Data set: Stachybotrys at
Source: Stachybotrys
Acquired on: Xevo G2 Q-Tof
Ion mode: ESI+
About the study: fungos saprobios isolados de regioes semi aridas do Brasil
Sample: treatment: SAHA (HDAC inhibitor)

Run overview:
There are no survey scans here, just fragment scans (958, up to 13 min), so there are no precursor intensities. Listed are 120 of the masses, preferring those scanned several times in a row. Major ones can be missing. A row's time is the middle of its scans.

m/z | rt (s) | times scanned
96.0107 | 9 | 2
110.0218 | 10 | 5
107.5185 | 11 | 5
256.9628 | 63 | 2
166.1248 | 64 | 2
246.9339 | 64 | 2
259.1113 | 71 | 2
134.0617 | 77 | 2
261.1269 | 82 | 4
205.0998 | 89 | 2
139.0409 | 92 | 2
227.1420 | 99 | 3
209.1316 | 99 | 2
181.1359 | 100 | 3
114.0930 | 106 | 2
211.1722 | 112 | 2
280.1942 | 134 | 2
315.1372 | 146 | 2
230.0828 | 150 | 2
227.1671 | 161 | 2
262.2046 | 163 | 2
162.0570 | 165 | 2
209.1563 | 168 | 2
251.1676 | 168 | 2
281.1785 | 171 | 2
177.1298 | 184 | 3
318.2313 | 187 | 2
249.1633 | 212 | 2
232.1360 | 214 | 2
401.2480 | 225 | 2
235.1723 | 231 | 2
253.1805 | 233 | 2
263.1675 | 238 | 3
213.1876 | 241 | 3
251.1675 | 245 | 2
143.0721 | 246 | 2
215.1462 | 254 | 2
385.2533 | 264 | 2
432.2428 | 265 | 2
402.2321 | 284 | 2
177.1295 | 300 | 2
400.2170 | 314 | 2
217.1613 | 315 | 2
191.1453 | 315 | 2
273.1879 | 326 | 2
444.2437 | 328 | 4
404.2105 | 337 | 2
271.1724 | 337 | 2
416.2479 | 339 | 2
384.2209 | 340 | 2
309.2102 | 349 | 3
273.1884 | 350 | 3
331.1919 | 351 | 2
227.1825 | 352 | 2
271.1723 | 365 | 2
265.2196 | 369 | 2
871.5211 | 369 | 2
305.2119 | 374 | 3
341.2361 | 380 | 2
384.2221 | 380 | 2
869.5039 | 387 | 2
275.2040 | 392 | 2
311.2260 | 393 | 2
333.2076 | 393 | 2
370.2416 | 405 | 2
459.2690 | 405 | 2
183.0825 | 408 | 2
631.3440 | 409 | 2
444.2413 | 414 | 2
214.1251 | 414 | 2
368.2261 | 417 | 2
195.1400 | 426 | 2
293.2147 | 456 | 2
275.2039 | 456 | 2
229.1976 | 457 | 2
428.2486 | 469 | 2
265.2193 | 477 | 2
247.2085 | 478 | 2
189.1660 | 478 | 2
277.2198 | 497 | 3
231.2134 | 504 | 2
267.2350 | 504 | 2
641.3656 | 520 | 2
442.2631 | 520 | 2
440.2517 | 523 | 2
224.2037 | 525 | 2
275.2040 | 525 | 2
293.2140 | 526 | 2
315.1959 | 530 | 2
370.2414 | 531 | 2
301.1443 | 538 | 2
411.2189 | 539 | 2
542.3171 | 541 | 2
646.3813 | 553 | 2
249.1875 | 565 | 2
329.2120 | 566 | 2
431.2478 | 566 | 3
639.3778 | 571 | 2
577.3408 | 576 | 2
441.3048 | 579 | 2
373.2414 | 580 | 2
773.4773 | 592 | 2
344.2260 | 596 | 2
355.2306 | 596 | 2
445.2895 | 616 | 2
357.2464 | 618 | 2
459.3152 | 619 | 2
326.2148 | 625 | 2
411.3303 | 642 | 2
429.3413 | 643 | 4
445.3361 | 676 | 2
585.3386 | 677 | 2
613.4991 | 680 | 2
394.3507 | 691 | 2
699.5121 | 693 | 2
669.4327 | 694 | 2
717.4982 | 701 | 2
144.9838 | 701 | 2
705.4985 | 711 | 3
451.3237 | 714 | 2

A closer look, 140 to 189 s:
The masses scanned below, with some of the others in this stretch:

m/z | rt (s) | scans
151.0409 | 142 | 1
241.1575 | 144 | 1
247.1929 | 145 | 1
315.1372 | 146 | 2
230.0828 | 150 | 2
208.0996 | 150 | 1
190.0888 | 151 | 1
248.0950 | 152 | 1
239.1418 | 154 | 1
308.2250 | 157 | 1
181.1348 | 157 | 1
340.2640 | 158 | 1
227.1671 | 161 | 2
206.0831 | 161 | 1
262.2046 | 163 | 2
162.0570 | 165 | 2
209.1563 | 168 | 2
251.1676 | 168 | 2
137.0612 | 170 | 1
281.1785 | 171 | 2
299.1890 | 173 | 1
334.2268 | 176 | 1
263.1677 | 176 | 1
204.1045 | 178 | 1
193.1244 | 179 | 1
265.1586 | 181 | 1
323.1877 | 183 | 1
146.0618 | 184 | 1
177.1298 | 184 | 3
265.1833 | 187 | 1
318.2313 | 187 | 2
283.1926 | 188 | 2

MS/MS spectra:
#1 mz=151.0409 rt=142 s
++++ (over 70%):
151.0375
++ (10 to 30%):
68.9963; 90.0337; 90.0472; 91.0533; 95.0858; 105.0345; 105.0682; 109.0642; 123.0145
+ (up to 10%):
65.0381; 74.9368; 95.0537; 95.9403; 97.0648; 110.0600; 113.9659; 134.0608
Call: Ion formula probably C8H7O3+.

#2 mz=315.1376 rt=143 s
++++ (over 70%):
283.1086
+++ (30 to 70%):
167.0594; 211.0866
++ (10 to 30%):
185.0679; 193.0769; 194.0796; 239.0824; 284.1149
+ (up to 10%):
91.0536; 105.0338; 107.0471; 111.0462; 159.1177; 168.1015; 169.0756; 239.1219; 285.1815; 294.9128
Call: Ion formula probably C17H19N2O4+.
Peaks: 91.0536 = C7H7+; 105.0338 = C7H5O+; 167.0594 = C11H7N2+; 168.1015 = C9H14NO2+; 169.0756 = C11H9N2+; 185.0679 = C8H11NO4+•; 193.0769 = C13H9N2+; 194.0796 = C10H12NO3+; 211.0866 = C13H11N2O+; 239.0824 = C14H11N2O2+; 283.1086 = C16H15N2O3+

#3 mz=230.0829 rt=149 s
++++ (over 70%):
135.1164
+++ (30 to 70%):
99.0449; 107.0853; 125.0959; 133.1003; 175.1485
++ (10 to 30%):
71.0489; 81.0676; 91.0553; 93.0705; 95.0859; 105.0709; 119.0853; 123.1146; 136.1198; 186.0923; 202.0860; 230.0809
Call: Ion formula probably C13H12NO3+. Another ion of the same compound would help confirm this.

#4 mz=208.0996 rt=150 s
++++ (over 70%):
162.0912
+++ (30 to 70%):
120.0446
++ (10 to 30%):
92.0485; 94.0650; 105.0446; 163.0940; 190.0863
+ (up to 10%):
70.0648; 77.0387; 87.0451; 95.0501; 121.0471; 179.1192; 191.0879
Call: Ion C11H14NO3+, likely [M+H]+ of C11H13NO3; structure open.
Peaks: 70.0648 = C4H8N+; 77.0387 = C6H5+; 92.0485 = C6H6N+; 94.0650 = C6H8N+; 120.0446 = C7H6NO+; 162.0912 = C10H12NO+; 190.0863 = C11H12NO2+
Possible structures for C11H13NO3 [M+H]+ (probability): 0.38 5-anilino-5-oxopentanoic acid, O=C(O)CCCC(=O)Nc1ccccc1; 0.62 none of these

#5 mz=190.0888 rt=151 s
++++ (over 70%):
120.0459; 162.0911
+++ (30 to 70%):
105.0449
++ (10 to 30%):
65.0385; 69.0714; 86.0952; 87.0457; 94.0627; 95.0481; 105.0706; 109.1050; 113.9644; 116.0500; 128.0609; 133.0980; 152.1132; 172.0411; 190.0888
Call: Elutes with scan 4, and the two masses fit one molecule, C11H13NO3, as [M+H]+ there and [M+H-H2O]+ here. That would make the ion C11H12NO2+.

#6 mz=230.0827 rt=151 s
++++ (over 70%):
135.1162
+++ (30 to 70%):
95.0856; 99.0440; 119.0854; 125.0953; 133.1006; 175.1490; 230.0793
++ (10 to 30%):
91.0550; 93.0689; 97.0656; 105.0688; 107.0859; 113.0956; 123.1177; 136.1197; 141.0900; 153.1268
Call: Comes out with scan 4, and together they fit one molecule, C11H13NO3, as [M+H]+ there and [M+Na]+ here. The ion is then C11H13NNaO3+.
Peaks: 91.0550 = C7H7+; 93.0689 = C7H9+; 95.0856 = C7H11+; 97.0656 = C6H9O+; 99.0440 = C5H7O2+; 105.0688 = C8H9+; 107.0859 = C8H11+; 119.0854 = C9H11+; 125.0953 = C8H13O+; 230.0793 = precursor

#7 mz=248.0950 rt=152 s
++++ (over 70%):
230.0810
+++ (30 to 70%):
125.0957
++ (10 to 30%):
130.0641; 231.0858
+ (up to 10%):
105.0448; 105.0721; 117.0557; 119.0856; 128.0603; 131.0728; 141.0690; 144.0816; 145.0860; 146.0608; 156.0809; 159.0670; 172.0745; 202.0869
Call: Ion C13H14NO4+, likely [M+H]+ of C13H13NO4; structure open.
Peaks: 119.0856 = C9H11+; 130.0641 = C9H8N+; 141.0690 = C11H9+; 146.0608 = C9H8NO+; 156.0809 = C11H10N+; 172.0745 = C11H10NO+; 202.0869 = C12H12NO2+; 230.0810 = C13H12NO3+

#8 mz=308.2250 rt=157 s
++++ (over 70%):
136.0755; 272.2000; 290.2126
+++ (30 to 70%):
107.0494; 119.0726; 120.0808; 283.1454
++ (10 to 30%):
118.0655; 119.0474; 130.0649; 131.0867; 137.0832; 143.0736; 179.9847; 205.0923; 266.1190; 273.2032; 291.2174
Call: Ion C18H30NO3+, likely [M+H]+ of C18H29NO3; structure open.
Peaks: 107.0494 = C7H7O+; 118.0655 = C8H8N+; 119.0726 = C8H9N+•; 120.0808 = C8H10N+; 130.0649 = C9H8N+; 136.0755 = C8H10NO+; 137.0832 = C8H11NO+•; 143.0736 = C10H9N+•; 272.2000 = C18H26NO+; 290.2126 = C18H28NO2+

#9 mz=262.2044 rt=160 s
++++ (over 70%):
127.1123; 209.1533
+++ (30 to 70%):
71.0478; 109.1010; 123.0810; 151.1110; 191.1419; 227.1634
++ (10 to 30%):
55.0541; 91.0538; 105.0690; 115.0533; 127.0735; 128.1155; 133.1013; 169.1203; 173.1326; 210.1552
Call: Ion C13H28NO4+, likely [M+NH4]+ of C13H24O4; structure open.
Peaks: 55.0541 = C4H7+; 91.0538 = C7H7+; 105.0690 = C8H9+; 109.1010 = C8H13+; 115.0533 = C9H7+; 123.0810 = C8H11O+; 127.1123 = C8H15O+; 151.1110 = C10H15O+; 173.1326 = C13H17+; 191.1419 = C13H19O+; 209.1533 = C13H21O2+; 227.1634 = C13H23O3+
Possible structures for C13H24O4 [M+NH4]+ (probability): 0.10 CC(=O)CCC(O)C1(C)CCC(C(C)(C)O)O1; 0.90 none of these

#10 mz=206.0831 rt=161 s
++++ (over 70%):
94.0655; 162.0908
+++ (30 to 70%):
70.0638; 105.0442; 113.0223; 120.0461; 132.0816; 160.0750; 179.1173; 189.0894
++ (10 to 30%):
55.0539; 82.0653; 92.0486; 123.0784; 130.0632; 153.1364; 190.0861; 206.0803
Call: Ion C11H12NO3+, likely [M+H]+ of C11H11NO3; structure open.
Peaks: 55.0539 = C4H7+; 82.0653 = C5H8N+; 92.0486 = C6H6N+; 94.0655 = C6H8N+; 113.0223 = C5H5O3+; 132.0816 = C9H10N+; 160.0750 = C10H10NO+; 162.0908 = C10H12NO+; 206.0803 = precursor
Possible structures for C11H11NO3 [M+H]+ (probability): 0.15 4-(2-oxopyrrolidin-1-yl)benzoic acid, O=C(O)c1ccc(N2CCCC2=O)cc1; 0.03 4-(cyclopropanecarbonylamino)benzoic acid, O=C(O)c1ccc(NC(=O)C2CC2)cc1; 0.03 CC(=O)C(=O)CC(=O)Nc1ccccc1 (in silico); 0.79 none of these

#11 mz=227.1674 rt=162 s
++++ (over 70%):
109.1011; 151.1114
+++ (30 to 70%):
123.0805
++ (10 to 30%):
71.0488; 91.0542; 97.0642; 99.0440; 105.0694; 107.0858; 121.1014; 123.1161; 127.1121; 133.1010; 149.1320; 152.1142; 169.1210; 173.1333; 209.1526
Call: Elutes with scan 9, and the two masses fit one molecule, C13H24O4, as [M+NH4]+ there and [M+H-H2O]+ here. That would make the ion C13H23O3+.
Peaks: 71.0488 = C4H7O+; 91.0542 = C7H7+; 97.0642 = C6H9O+; 99.0440 = C5H7O2+; 105.0694 = C8H9+; 107.0858 = C8H11+; 109.1011 = C8H13+; 123.0805 = C8H11O+; 123.1161 = C9H15+; 127.1121 = C8H15O+; 149.1320 = C11H17+; 151.1114 = C10H15O+; 169.1210 = C10H17O2+; 173.1333 = C13H17+; 209.1526 = C13H21O2+

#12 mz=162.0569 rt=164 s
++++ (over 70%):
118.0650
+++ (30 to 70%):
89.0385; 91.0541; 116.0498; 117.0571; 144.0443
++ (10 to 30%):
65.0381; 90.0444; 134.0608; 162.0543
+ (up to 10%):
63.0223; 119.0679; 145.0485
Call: Level 3: C9H7NO2 | [M+H]+ | Indole-3-carboxylic acid or isomer | c1[nH]c2ccccc2c1C(=O)O.
Peaks: 65.0381 = C5H5+; 89.0385 = C7H5+; 91.0541 = C7H7+; 116.0498 = C8H6N+; 117.0571 = C8H7N+•; 118.0650 = C8H8N+; 144.0443 = C9H6NO+; 162.0543 = precursor

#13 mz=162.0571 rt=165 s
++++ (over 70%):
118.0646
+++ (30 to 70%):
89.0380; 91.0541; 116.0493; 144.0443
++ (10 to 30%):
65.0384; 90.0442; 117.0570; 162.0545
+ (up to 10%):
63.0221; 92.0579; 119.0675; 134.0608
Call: [M+H]+ of C9H7NO2; best candidate, uncertain: Indole-3-carboxylic acid, O=C(O)c1c[nH]c2ccccc12.
Peaks: 63.0221 = C5H3+; 65.0384 = C5H5+; 89.0380 = C7H5+; 91.0541 = C7H7+; 116.0493 = C8H6N+; 117.0570 = C8H7N+•; 118.0646 = C8H8N+; 134.0608 = C8H8NO+; 144.0443 = C9H6NO+; 162.0545 = precursor
Possible structures for C9H7NO2 [M+H]+ (probability): 0.57 Indole-3-carboxylic acid, O=C(O)c1c[nH]c2ccccc12; 0.03 Indole-2-carboxylic acid, O=C(O)c1cc2ccccc2[nH]1; 0.40 none of these

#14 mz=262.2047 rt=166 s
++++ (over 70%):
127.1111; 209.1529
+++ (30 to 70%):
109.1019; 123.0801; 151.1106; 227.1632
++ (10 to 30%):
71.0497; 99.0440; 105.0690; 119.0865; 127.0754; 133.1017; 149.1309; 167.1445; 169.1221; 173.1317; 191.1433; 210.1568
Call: Ion C13H28NO4+, likely [M+NH4]+ of C13H24O4; structure open.
Peaks: 71.0497 = C4H7O+; 99.0440 = C5H7O2+; 105.0690 = C8H9+; 109.1019 = C8H13+; 123.0801 = C8H11O+; 127.0754 = C7H11O2+; 127.1111 = C8H15O+; 151.1106 = C10H15O+; 169.1221 = C10H17O2+; 173.1317 = C13H17+; 191.1433 = C13H19O+; 209.1529 = C13H21O2+; 227.1632 = C13H23O3+
Possible structures for C13H24O4 [M+NH4]+ (probability): 0.11 CC(=O)CCC(O)C1(C)CCC(C(C)(C)O)O1; 0.89 none of these

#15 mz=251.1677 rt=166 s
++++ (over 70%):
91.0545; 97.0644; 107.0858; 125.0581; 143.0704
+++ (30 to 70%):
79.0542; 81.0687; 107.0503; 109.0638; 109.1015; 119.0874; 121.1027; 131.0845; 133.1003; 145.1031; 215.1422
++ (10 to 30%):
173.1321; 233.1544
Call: The ion is C15H23O3+.
Peaks: 79.0542 = C6H7+; 81.0687 = C6H9+; 91.0545 = C7H7+; 97.0644 = C6H9O+; 107.0858 = C8H11+; 109.0638 = C7H9O+; 109.1015 = C8H13+; 131.0845 = C10H11+; 143.0704 = C7H11O3+; 173.1321 = C13H17+; 215.1422 = C15H19O+; 233.1544 = C15H21O2+

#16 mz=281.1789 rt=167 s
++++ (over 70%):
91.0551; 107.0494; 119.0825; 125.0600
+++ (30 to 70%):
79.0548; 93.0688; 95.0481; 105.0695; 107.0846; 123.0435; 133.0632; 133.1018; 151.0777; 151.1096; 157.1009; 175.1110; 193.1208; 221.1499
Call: Ion formula probably C16H25O4+.
Peaks: 79.0548 = C6H7+; 91.0551 = C7H7+; 93.0688 = C7H9+; 95.0481 = C6H7O+; 105.0695 = C8H9+; 107.0494 = C7H7O+; 107.0846 = C8H11+; 123.0435 = C7H7O2+; 125.0600 = C7H9O2+; 175.1110 = C12H15O+; 193.1208 = C12H17O2+

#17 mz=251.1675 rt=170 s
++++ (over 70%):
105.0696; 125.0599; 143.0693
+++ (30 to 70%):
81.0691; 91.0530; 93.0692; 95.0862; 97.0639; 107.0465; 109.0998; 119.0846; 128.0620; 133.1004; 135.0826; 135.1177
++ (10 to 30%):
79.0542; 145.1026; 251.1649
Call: Ion C15H23O3+, likely [M+H]+ of C15H22O3; structure open.
Peaks: 79.0542 = C6H7+; 81.0691 = C6H9+; 91.0530 = C7H7+; 93.0692 = C7H9+; 95.0862 = C7H11+; 97.0639 = C6H9O+; 105.0696 = C8H9+; 119.0846 = C9H11+; 125.0599 = C7H9O2+; 128.0620 = C10H8+•; 143.0693 = C7H11O3+; 251.1649 = precursor

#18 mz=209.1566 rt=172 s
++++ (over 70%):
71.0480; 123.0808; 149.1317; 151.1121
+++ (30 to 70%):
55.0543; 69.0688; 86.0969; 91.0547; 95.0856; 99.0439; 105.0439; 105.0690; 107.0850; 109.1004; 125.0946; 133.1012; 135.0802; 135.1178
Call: Unassigned.

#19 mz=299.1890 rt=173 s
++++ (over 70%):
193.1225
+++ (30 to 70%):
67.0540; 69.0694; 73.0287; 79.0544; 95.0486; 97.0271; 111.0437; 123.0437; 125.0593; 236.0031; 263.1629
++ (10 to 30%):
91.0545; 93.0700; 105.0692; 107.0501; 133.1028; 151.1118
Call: Ion formula probably C16H27O5+.
Peaks: 67.0540 = C5H7+; 69.0694 = C5H9+; 73.0287 = C3H5O2+; 79.0544 = C6H7+; 91.0545 = C7H7+; 93.0700 = C7H9+; 95.0486 = C6H7O+; 97.0271 = C5H5O2+; 105.0692 = C8H9+; 111.0437 = C6H7O2+; 123.0437 = C7H7O2+; 125.0593 = C7H9O2+; 151.1118 = C10H15O+; 193.1225 = C12H17O2+; 263.1629 = C16H23O3+
Possible structures for C16H26O5 [M+H]+ (probability): 0.14 Dothideopyrone F, CCCCCCCCC(O)c1cc(OC)c(CO)c(=O)o1; 0.86 none of these

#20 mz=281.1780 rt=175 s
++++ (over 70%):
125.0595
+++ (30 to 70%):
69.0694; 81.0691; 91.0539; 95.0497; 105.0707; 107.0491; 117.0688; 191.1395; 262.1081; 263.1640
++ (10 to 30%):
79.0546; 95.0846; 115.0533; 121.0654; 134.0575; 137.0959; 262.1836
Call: The ion is C16H25O4+.
Peaks: 69.0694 = C5H9+; 79.0546 = C6H7+; 81.0691 = C6H9+; 91.0539 = C7H7+; 95.0497 = C6H7O+; 95.0846 = C7H11+; 105.0707 = C8H9+; 107.0491 = C7H7O+; 115.0533 = C9H7+; 117.0688 = C9H9+; 121.0654 = C8H9O+; 125.0595 = C7H9O2+; 137.0959 = C9H13O+; 263.1640 = C16H23O3+
Possible structures for C16H24O4 [M+H]+ (probability): 0.17 CC1CCCC=CC2CC(O)CC2C(O)C=CC(=O)O1; 0.05 5-dehydrofumagillol, COC1C(=O)CCC2(CO2)C1C1(C)OC1CC=C(C)C; 0.05 CCCCCCC(=O)CC1CC2=C(O1)C(O)CCC2=O; 0.73 none of these

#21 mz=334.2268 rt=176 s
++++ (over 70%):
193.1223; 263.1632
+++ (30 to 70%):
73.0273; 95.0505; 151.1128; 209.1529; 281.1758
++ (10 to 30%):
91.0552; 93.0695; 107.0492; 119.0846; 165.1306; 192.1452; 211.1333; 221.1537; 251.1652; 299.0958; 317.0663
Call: Small ions: 119.0846 C9H11+, 93.0695 C7H9+, 73.0273 C3H5O2+.

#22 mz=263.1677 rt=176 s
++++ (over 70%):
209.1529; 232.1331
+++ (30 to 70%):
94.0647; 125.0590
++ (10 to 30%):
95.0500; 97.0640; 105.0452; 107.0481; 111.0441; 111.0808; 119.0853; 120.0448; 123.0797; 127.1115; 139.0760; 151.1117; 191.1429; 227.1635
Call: No confident match or formula.

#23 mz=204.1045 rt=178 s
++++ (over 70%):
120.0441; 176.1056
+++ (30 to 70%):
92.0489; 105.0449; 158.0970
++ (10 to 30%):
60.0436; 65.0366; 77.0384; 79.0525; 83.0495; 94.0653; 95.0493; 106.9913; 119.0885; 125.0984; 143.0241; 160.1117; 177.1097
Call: Ion C12H14NO2+, likely [M+H]+ of C12H13NO2; structure open.
Peaks: 60.0436 = C2H6NO+; 77.0384 = C6H5+; 83.0495 = C5H7O+; 92.0489 = C6H6N+; 94.0653 = C6H8N+; 95.0493 = C6H7O+; 120.0441 = C7H6NO+; 158.0970 = C11H12N+; 160.1117 = C11H14N+; 176.1056 = C11H14NO+

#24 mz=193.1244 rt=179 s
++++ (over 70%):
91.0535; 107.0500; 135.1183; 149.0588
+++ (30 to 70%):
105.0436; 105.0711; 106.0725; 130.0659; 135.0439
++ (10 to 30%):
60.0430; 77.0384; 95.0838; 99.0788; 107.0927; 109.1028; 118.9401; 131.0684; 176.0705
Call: Ion C12H17O2+, likely [M+H]+ of C12H16O2; structure open. Much of the strong signal is not assigned to this ion.

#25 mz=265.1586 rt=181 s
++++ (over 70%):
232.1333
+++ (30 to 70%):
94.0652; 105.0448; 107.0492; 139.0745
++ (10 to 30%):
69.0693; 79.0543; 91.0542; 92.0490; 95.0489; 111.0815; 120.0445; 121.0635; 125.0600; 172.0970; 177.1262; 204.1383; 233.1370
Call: The ion is C14H21N2O3+.
Peaks: 69.0693 = C5H9+; 79.0543 = C6H7+; 91.0542 = C7H7+; 92.0490 = C6H6N+; 94.0652 = C6H8N+; 95.0489 = C6H7O+; 105.0448 = C6H5N2+; 107.0492 = C7H7O+; 120.0445 = C7H6NO+; 121.0635 = C8H9O+; 125.0600 = C7H9O2+; 139.0745 = C8H11O2+; 172.0970 = C8H14NO3+; 177.1262 = C12H17O+; 204.1383 = C13H18NO+

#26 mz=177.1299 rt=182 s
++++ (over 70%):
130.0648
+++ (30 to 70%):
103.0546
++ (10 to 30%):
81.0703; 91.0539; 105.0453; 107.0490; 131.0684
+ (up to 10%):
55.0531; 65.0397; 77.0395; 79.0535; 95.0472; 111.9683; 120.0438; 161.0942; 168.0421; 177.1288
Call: Ion formula probably C12H17O+. This scan alone may not settle the call. Much of the strong signal is not assigned to this ion.

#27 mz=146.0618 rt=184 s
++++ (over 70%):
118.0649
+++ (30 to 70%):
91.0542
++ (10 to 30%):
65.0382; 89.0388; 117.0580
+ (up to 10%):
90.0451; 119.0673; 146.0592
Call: The ion is C9H8NO+.
Peaks: 65.0382 = C5H5+; 89.0388 = C7H5+; 91.0542 = C7H7+; 117.0580 = C8H7N+•; 118.0649 = C8H8N+; 146.0592 = precursor

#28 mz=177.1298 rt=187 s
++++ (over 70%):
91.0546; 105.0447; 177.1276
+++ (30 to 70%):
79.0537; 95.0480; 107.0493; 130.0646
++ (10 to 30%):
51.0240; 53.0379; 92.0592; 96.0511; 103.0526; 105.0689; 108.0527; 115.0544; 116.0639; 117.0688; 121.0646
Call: Ion C12H17O+, likely [M+H]+ of C12H16O; structure open.
Peaks: 53.0379 = C4H5+; 79.0537 = C6H7+; 91.0546 = C7H7+; 95.0480 = C6H7O+; 105.0689 = C8H9+; 107.0493 = C7H7O+; 115.0544 = C9H7+; 117.0688 = C9H9+; 121.0646 = C8H9O+; 177.1276 = precursor

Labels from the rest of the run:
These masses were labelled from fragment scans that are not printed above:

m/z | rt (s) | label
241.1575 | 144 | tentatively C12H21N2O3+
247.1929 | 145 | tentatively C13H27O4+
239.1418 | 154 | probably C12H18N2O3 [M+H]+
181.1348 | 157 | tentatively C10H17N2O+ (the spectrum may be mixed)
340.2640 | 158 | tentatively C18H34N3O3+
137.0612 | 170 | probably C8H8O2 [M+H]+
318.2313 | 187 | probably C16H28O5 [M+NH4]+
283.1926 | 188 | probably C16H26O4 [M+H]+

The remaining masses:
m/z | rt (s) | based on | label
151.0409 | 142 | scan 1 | tentatively C8H7O3+
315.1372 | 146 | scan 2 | tentatively C17H19N2O4+
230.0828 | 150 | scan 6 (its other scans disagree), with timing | probably [M+Na]+ of the molecule that gives 208.0996 (C11H13NO3)
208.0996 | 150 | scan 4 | probably C11H13NO3 [M+H]+
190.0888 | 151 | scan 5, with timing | probably [M+H-H2O]+ of the molecule that gives 208.0996 (C11H13NO3)
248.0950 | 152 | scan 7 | probably C13H13NO4 [M+H]+
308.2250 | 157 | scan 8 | probably C18H29NO3 [M+H]+
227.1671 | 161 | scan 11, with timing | probably [M+H-H2O]+ of the molecule that gives 262.2046 (C13H24O4)
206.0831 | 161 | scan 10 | probably C11H11NO3 [M+H]+
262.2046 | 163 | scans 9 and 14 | probably C13H24O4 [M+NH4]+
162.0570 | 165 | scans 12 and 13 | tentatively Indole-3-carboxylic acid or an isomer, C9H7NO2 [M+H]+
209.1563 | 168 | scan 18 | unknown
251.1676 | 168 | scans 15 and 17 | probably C15H22O3 [M+H]+
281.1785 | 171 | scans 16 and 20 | tentatively C16H25O4+
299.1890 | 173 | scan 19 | tentatively C16H27O5+
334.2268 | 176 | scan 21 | unknown
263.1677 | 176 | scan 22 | unknown
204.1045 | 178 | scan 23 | probably C12H13NO2 [M+H]+
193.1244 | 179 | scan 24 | probably C12H16O2 [M+H]+ (the spectrum may be mixed)
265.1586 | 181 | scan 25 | C14H21N2O3+
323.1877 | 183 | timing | probably [M+Na]+ of the molecule that gives 318.2313 (C16H28O5)
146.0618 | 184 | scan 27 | C9H8NO+
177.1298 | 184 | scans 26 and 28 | probably C12H16O [M+H]+
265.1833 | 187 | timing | probably [M+H-2H2O]+ of the molecule that gives 318.2313 (C16H28O5)

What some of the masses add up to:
- At 150 s, 3 masses probably come from one molecule, C11H13NO3: 208.0996 [M+H]+, 230.0828 [M+Na]+ and 190.0888 [M+H-H2O]+.
- At 163 s, 2 masses probably come from one molecule, C13H24O4: 262.2046 [M+NH4]+ and 227.1671 [M+H-H2O]+.
- At 187 s, 3 masses probably come from one molecule, C16H28O5: 318.2313 [M+NH4]+, 323.1877 [M+Na]+ and 265.1833 [M+H-2H2O]+.